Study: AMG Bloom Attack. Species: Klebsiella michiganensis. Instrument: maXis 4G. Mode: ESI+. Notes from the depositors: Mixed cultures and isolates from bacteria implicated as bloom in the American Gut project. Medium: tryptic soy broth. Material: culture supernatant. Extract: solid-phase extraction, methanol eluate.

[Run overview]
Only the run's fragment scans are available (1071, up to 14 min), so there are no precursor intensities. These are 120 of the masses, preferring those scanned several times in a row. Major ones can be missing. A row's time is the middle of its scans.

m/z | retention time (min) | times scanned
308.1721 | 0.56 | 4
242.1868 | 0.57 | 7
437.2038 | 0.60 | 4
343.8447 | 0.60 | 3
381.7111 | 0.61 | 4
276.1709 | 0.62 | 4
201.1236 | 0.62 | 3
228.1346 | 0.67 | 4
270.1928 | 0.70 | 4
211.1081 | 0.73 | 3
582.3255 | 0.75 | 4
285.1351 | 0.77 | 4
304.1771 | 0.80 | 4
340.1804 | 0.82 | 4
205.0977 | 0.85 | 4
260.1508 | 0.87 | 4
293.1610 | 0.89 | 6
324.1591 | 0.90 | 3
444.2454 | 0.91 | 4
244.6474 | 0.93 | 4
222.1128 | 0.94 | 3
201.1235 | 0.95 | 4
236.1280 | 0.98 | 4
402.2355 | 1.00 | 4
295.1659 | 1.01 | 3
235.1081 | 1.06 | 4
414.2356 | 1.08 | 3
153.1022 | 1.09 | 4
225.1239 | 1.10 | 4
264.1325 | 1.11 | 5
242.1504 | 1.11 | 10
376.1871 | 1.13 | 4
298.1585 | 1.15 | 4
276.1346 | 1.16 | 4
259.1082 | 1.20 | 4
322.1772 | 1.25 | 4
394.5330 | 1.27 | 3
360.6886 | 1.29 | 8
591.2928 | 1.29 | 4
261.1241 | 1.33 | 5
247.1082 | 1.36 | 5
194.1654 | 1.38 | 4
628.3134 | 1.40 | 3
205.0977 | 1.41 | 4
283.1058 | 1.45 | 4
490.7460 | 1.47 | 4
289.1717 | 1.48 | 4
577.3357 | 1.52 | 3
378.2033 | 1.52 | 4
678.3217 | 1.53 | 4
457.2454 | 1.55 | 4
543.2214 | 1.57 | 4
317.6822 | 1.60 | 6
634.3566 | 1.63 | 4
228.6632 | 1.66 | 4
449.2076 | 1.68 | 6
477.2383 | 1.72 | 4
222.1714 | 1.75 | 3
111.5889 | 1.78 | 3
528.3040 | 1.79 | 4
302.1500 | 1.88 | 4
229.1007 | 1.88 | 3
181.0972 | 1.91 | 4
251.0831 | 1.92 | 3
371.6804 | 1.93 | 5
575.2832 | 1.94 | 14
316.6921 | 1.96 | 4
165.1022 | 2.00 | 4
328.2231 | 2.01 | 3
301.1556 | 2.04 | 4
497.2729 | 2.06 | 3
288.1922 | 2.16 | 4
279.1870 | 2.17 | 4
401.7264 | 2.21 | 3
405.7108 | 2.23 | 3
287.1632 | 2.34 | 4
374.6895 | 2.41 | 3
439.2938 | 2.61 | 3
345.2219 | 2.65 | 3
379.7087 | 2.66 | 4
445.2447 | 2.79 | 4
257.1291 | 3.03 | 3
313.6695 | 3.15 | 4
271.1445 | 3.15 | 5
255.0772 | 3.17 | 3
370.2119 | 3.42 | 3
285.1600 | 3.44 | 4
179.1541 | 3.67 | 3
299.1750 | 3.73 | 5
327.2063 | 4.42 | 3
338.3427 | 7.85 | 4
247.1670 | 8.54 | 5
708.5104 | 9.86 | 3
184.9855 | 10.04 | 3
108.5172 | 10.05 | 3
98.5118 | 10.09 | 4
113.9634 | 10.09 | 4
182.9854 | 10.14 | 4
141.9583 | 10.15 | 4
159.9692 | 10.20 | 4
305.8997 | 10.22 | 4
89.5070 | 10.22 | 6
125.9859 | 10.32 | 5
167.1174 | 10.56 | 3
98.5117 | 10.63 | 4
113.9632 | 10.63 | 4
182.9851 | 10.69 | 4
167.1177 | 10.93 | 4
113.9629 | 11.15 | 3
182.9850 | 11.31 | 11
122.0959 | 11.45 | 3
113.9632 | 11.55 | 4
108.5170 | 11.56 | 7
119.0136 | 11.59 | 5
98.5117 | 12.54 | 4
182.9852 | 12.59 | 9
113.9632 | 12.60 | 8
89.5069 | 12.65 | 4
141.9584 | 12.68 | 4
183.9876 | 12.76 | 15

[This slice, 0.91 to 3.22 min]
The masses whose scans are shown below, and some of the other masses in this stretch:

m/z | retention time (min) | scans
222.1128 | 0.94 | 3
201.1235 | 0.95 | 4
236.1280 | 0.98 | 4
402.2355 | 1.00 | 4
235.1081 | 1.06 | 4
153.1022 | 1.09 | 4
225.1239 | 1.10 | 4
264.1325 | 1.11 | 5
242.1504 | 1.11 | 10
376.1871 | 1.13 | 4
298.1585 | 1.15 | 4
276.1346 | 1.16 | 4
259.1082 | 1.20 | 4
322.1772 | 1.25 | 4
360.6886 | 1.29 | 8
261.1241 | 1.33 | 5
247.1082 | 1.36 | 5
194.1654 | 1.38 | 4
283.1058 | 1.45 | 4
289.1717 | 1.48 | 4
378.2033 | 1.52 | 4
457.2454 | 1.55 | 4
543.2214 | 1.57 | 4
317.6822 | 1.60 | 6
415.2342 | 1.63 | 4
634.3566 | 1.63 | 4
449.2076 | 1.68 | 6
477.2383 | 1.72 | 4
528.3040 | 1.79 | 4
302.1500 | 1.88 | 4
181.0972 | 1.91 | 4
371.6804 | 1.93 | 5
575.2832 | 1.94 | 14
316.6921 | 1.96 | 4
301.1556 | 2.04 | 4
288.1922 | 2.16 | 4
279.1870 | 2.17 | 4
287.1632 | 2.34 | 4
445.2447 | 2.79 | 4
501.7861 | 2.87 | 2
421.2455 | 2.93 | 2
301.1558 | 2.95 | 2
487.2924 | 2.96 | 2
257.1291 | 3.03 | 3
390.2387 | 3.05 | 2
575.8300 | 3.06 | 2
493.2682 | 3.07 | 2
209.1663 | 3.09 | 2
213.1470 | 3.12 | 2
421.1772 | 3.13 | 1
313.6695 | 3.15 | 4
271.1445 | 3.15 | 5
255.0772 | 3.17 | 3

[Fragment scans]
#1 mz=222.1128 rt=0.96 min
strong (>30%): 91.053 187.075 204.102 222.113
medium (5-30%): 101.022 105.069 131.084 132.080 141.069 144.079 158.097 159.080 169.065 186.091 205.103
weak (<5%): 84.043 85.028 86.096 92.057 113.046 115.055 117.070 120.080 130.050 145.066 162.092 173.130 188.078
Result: C12H16NO3+; most likely C12H15NO3 as [M+H]+. No structure assigned.
Possible structures for C12H15NO3 [M+H]+ (probability):
- 5-amino-4-oxo-6-phenylhexanoic acid, NC(Cc1ccccc1)C(=O)CCC(=O)O (0.42)
- not listed (0.58)
Annotated peaks:
- 222.113: C12H16NO3+ (precursor)
- 204.102: C12H14NO2+ (loss of H2O)
- 187.075: C12H11O2+ (loss of H2O + NH3)
- 186.091: C12H12NO+ (loss of 2 H2O)
- 169.065: C12H9O+ (loss of 2 H2O + NH3)
- 159.080: C11H11O+ (loss of CH5NO2)
- 158.097: C11H12N+ (loss of CH2O2 + H2O)
- 144.079: C10H10N+ (loss of C2H6O3)
- 141.069: C11H9+
- 132.080: C9H10N+ (loss of C3H6O3)
- 131.084: C10H11+ (loss of C2H5NO3)
- 130.050: C5H8NO3+ (loss of C7H8)
- 120.080: C8H10N+ (loss of C4H6O3)
- 117.070: C9H9+ (loss of C3H7NO3)
- 105.069: C8H9+ (loss of C4H7NO3)
- 101.022: C4H5O3+ (loss of C8H11N)
- 91.053: C7H7+ (loss of C5H9NO3)
- 85.028: C4H5O2+ (loss of C8H11NO)
- 84.043: C4H6NO+ (loss of C8H10O2)

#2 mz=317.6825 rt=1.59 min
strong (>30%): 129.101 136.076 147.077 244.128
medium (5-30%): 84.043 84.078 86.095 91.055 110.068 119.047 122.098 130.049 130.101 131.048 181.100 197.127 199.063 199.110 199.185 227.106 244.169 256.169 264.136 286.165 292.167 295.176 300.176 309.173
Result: Fragments with one fitting formula: 86.095 C5H12N+. Commonly read as 86.095 (leucine or isoleucine immonium), though other structures fit. No confident formula. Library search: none.

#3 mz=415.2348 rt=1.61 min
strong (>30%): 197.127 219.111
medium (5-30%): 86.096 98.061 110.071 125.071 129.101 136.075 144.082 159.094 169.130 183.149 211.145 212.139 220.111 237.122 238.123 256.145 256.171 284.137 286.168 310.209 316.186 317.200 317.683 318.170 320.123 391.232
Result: Fragments with one fitting formula: 86.096 C5H12N+. Formula candidates: C22H31N4O4+, score 0.17. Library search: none.

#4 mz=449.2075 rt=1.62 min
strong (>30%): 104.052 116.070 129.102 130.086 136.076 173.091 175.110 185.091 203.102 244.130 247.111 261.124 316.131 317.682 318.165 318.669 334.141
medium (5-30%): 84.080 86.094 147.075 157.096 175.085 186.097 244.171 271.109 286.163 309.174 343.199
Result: Ion formula probably C18H33N4O7S+. This scan alone may not settle the call.
Possible structures for C18H32N4O7S [M+H]+ (probability):
- CSCCC(NC(=O)C(NC(=O)C(N)C(C)O)C(C)O)C(=O)N1CCCC1C(=O)O (0.24)
- not listed (0.76)
Annotated peaks:
- 261.124: C11H21N2O3S+ (loss of C7H12N2O4)
- 247.111: C10H19N2O3S+
- 203.102: C8H15N2O4+
- 185.091: C8H13N2O3+
- 175.085: C10H11N2O+
- 173.091: C7H13N2O3+
- 157.096: C7H13N2O2+
- 147.075: C5H11N2O3+
- 136.076: C8H10NO+
- 130.086: C6H12NO2+
- 129.102: C6H13N2O+
- 116.070: C5H10NO2+
- 104.052: C4H10NS+
- 84.080: C5H10N+

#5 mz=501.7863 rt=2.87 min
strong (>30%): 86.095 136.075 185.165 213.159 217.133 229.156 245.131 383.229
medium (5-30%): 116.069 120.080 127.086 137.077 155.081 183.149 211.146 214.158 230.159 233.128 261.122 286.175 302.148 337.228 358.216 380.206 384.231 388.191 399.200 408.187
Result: Fragments with one fitting formula: 116.069 C5H10NO2+, 86.095 C5H12N+. Commonly read as 86.095 (leucine or isoleucine immonium), though other structures fit. No confident formula. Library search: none.

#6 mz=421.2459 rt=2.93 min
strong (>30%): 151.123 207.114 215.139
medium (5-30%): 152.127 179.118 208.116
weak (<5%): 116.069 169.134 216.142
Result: C21H33N4O5+; most likely C21H32N4O5 as [M+H]+. No structure assigned. Class: Carboxylic acids and derivatives.
Annotated peaks:
- 215.139: C10H19N2O3+
- 207.114: C11H15N2O2+
- 179.118: C10H15N2O+
- 151.123: C9H15N2+

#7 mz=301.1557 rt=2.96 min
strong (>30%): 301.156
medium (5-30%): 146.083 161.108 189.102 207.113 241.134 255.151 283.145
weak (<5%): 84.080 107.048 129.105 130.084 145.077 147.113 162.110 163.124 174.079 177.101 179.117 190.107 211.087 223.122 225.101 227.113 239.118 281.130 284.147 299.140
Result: C17H21N2O3+; most likely C17H20N2O3 as [M+H]+. No structure assigned.
Annotated peaks:
- 301.156: C17H21N2O3+ (precursor)
- 283.145: C17H19N2O2+ (loss of H2O)
- 255.151: C16H19N2O+ (loss of CH2O2)
- 241.134: C15H17N2O+ (loss of C2H4O2)
- 239.118: C15H15N2O+ (loss of C2H6O2)
- 225.101: C14H13N2O+ (loss of C3H8O2)
- 223.122: C15H15N2+ (loss of C2H6O3)
- 211.087: C13H11N2O+ (loss of C4H10O2)
- 207.113: C11H15N2O2+ (loss of C6H6O)
- 189.102: C11H13N2O+ (loss of C6H8O2)
- 179.117: C10H15N2O+ (loss of C7H6O2)
- 177.101: C10H13N2O+ (loss of C7H8O2)
- 161.108: C10H13N2+ (loss of C7H8O3)
- 147.113: C6H15N2O2+ (loss of C11H6O)
- 145.077: C9H9N2+ (loss of C8H12O3)
- 130.084: C6H12NO2+ (loss of C11H9NO)
- 107.048: C7H7O+ (loss of C10H14N2O2)
- 84.080: C5H10N+

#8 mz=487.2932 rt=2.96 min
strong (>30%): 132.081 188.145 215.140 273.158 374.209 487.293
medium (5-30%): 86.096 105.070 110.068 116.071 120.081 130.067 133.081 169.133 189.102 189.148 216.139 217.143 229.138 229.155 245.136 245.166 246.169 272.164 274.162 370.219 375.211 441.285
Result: C26H39N4O5+; most likely C26H38N4O5 as [M+H]+. No structure assigned.
Annotated peaks:
- 487.293: C26H39N4O5+ (precursor)
- 441.285: C25H37N4O3+ (loss of CH2O2)
- 272.164: C17H22NO2+
- 246.169: C12H24NO4+
- 245.166: C15H21N2O+
- 229.155: C11H21N2O3+
- 216.139: C14H18NO+
- 215.140: C10H19N2O3+
- 189.102: C11H13N2O+
- 169.133: C9H17N2O+
- 132.081: C9H10N+
- 120.081: C8H10N+
- 116.071: C5H10NO2+
- 105.070: C8H9+
- 86.096: C5H12N+

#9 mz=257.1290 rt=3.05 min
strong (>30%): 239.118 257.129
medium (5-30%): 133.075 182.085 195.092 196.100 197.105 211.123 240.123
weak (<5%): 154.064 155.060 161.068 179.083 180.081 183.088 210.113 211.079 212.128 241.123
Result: Ion formula C15H17N2O2+; adduct and structure open.
Annotated peaks:
- 257.129: C15H17N2O2+ (precursor)
- 239.118: C15H15N2O+ (loss of H2O)
- 211.123: C14H15N2+ (loss of CH2O2)
- 197.105: C13H13N2+ (loss of C2H4O2)
- 195.092: C13H11N2+ (loss of C2H6O2)
- 133.075: C8H9N2+ (loss of C7H8O2)

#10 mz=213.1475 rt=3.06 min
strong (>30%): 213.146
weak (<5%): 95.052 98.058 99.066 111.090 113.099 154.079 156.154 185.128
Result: Ion formula probably C10H22NaO3+. This ion alone may not settle the call.

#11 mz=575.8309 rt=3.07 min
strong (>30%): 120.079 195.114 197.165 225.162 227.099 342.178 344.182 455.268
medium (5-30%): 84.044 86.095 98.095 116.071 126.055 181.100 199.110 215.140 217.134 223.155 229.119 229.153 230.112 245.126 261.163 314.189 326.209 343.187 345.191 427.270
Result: Fragments with one fitting formula: 116.071 C5H10NO2+, 98.095 C6H12N+, 86.095 C5H12N+. Commonly read as 86.095 (leucine or isoleucine immonium), though other structures fit. No confident formula. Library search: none.

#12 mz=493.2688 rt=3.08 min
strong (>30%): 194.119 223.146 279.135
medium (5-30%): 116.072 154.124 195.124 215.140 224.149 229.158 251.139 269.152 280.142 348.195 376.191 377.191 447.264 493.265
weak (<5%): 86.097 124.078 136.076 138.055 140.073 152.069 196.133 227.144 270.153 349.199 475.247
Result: C24H37N4O7+; most likely C24H36N4O7 as [M+H]+. No structure assigned.
Annotated peaks:
- 493.265: C24H37N4O7+ (precursor)
- 447.264: C23H35N4O5+ (loss of CH2O2)
- 348.195: C23H26NO2+
- 279.135: C14H19N2O4+
- 269.152: C18H21O2+
- 251.139: C13H19N2O3+
- 229.158: C16H21O+
- 194.119: C11H16NO2+
- 138.055: C7H8NO2+
- 116.072: C5H10NO2+

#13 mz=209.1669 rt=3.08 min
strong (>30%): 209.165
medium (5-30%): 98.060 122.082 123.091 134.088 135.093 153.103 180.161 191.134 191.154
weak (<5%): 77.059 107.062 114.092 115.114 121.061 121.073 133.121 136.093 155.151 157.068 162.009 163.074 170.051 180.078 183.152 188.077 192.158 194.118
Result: C12H21N2O+; most likely C12H20N2O as [M+H]+. No structure assigned. This scan alone may not settle the call.
Possible structures for C12H20N2O [M+H]+ (probability):
- [4-[butyl(methyl)amino]-6-methyl-3-pyridinyl]methanol, CCCCN(C)c1cc(C)ncc1CO (0.09)
- Cc1cc(N(C)CC(C)C)c(CO)cn1 (0.09)
- not listed (0.82)
Annotated peaks:
- 209.165: C12H21N2O+ (precursor)
- 191.154: C12H19N2+ (loss of H2O)
- 153.103: C8H13N2O+ (loss of C4H8)
- 135.093: C8H11N2+ (loss of C4H10O)
- 123.091: C7H11N2+ (loss of C5H10O)
- 114.092: C6H12NO+ (loss of C6H9N)
- 107.062: C6H7N2+ (loss of C6H14O)
- 98.060: C5H8NO+ (loss of C7H13N)

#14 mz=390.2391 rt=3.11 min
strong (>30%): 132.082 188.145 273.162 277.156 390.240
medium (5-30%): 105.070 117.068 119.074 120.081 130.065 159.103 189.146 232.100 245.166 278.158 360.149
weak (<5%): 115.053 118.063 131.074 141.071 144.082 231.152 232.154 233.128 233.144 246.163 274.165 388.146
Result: Ion formula probably C21H32N3O4+.
Annotated peaks:
- 390.240: C21H32N3O4+ (precursor)
- 273.162: C16H21N2O2+ (loss of C5H11NO2)
- 245.166: C15H21N2O+ (loss of C6H11NO3)
- 232.154: C11H22NO4+ (loss of C10H10N2)
- 188.145: C13H18N+
- 132.082: C9H10N+
- 130.065: C9H8N+
- 120.081: C8H10N+
- 117.068: C9H9+
- 105.070: C8H9+

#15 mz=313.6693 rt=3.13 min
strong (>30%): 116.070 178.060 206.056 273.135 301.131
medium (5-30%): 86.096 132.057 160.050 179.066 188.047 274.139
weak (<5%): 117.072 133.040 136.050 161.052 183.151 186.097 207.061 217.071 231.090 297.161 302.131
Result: Fragments with one fitting formula: 86.096 C5H12N+. Commonly read as 86.096 (leucine or isoleucine immonium), though other structures fit. No confident formula. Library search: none.

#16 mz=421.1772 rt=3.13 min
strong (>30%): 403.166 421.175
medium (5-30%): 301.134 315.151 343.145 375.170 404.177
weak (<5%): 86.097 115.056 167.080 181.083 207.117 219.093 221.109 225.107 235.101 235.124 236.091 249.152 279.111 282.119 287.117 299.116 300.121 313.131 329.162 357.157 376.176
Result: Precursor loses H2O to 403.166, CH2O2 to 375.170. Formula candidates: C19H30N2NaO5S+, score 0.22. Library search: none.

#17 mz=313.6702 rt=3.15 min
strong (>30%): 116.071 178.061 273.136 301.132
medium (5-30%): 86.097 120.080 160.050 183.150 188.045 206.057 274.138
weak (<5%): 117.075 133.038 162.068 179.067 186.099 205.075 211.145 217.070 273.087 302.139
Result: Fragments with one fitting formula: 86.097 C5H12N+. No confident formula. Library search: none.

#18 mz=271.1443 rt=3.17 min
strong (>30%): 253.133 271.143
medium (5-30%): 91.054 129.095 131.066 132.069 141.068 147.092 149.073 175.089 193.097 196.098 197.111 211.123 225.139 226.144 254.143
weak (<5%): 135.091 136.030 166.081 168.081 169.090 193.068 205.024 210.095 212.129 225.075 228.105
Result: C16H19N2O2+; most likely C16H18N2O2 as [M+H]+. No structure assigned.
Annotated peaks:
- 271.143: C16H19N2O2+ (precursor)
- 253.133: C16H17N2O+ (loss of H2O)
- 225.139: C15H17N2+ (loss of CH2O2)
- 211.123: C14H15N2+ (loss of C2H4O2)
- 193.097: C10H13N2O2+ (loss of C6H6)
- 168.081: C12H10N+ (loss of C4H9NO2)
- 147.092: C9H11N2+ (loss of C7H8O2)
- 141.068: C11H9+ (loss of C5H10N2O2)
- 135.091: C8H11N2+ (loss of C8H8O2)
- 91.054: C7H7+ (loss of C9H12N2O2)

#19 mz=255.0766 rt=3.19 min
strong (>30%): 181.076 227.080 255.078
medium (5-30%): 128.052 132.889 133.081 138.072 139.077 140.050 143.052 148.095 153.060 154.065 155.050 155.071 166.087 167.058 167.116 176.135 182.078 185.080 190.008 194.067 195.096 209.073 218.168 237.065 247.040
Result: C14H11N2O3+; most likely C14H10N2O3 as [M+H]+. No structure assigned.
Annotated peaks:
- 255.078: C14H11N2O3+ (precursor)
- 237.065: C14H9N2O2+ (loss of H2O)
- 227.080: C13H11N2O2+ (loss of CO)
- 181.076: C12H9N2+ (loss of C2H2O3)
- 155.050: C11H7O+ (loss of C3H4N2O2)
- 154.065: C11H8N+ (loss of C3H3NO3)
- 140.050: C10H6N+ (loss of C4H5NO3)

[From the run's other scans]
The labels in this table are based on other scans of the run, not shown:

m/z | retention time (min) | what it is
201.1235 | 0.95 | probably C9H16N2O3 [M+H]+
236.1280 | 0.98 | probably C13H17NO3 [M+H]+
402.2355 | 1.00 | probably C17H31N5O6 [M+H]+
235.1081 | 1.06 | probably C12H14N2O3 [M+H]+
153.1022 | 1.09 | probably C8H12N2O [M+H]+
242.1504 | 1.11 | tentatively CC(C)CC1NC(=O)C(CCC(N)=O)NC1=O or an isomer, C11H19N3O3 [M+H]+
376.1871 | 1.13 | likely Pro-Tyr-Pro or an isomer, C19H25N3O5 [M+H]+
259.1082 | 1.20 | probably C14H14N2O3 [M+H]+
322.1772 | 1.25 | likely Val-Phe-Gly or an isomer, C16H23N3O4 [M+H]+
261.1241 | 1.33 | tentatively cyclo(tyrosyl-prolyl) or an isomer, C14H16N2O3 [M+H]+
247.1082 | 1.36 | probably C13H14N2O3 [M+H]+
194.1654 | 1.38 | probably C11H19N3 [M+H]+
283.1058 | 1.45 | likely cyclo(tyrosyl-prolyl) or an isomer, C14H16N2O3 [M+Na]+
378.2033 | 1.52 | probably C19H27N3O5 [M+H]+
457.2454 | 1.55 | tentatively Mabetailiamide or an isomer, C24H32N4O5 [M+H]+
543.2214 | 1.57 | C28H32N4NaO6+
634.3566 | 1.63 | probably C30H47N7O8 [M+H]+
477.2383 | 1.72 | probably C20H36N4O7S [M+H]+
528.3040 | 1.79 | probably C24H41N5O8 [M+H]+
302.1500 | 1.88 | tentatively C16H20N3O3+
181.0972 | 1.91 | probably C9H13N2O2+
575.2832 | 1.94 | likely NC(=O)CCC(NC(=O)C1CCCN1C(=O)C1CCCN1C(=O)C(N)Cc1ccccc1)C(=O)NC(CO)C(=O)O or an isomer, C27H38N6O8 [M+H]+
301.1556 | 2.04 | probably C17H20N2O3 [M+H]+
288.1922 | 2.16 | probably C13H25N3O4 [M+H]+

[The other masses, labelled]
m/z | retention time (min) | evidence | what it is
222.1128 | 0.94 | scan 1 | probably C12H15NO3 [M+H]+
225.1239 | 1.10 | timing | probably [M+H-NH3]+ of the molecule that gives 242.1504 (tentatively CC(C)CC1NC(=O)C(CCC(N)=O)NC1=O or an isomer)
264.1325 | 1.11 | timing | probably [M+Na]+ of the molecule that gives 242.1504 (tentatively CC(C)CC1NC(=O)C(CCC(N)=O)NC1=O or an isomer)
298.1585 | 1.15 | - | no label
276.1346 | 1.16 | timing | probably [M+NH4]+ of the molecule that gives 259.1082 (C14H14N2O3)
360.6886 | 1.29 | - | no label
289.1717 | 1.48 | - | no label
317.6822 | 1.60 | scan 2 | no label
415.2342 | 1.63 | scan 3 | no label
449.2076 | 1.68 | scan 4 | tentatively C18H33N4O7S+
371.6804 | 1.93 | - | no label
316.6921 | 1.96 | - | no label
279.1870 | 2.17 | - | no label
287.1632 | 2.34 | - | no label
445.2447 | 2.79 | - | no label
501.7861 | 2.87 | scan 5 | no label
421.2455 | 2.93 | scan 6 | probably C21H32N4O5 [M+H]+
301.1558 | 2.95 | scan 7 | probably C17H20N2O3 [M+H]+
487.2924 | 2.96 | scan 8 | probably C26H38N4O5 [M+H]+
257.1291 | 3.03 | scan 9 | C15H17N2O2+
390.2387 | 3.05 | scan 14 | tentatively C21H32N3O4+
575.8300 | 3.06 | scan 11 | no label
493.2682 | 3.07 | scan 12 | probably C24H36N4O7 [M+H]+
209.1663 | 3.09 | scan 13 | probably C12H20N2O [M+H]+
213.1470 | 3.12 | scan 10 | tentatively C10H22NaO3+
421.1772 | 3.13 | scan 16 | no label
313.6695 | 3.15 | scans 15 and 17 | no label
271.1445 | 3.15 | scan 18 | probably C16H18N2O2 [M+H]+
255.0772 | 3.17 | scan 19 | probably C14H10N2O3 [M+H]+

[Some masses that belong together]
- At 1.11 min, 3 masses probably come from one molecule, tentatively CC(C)CC1NC(=O)C(CCC(N)=O)NC1=O or an isomer (C11H19N3O3): 242.1504 [M+H]+, 264.1325 [M+Na]+ and 225.1239 [M+H-NH3]+.
- At 1.20 min, 2 masses probably come from one molecule, C14H14N2O3: 259.1082 [M+H]+ and 276.1346 [M+NH4]+.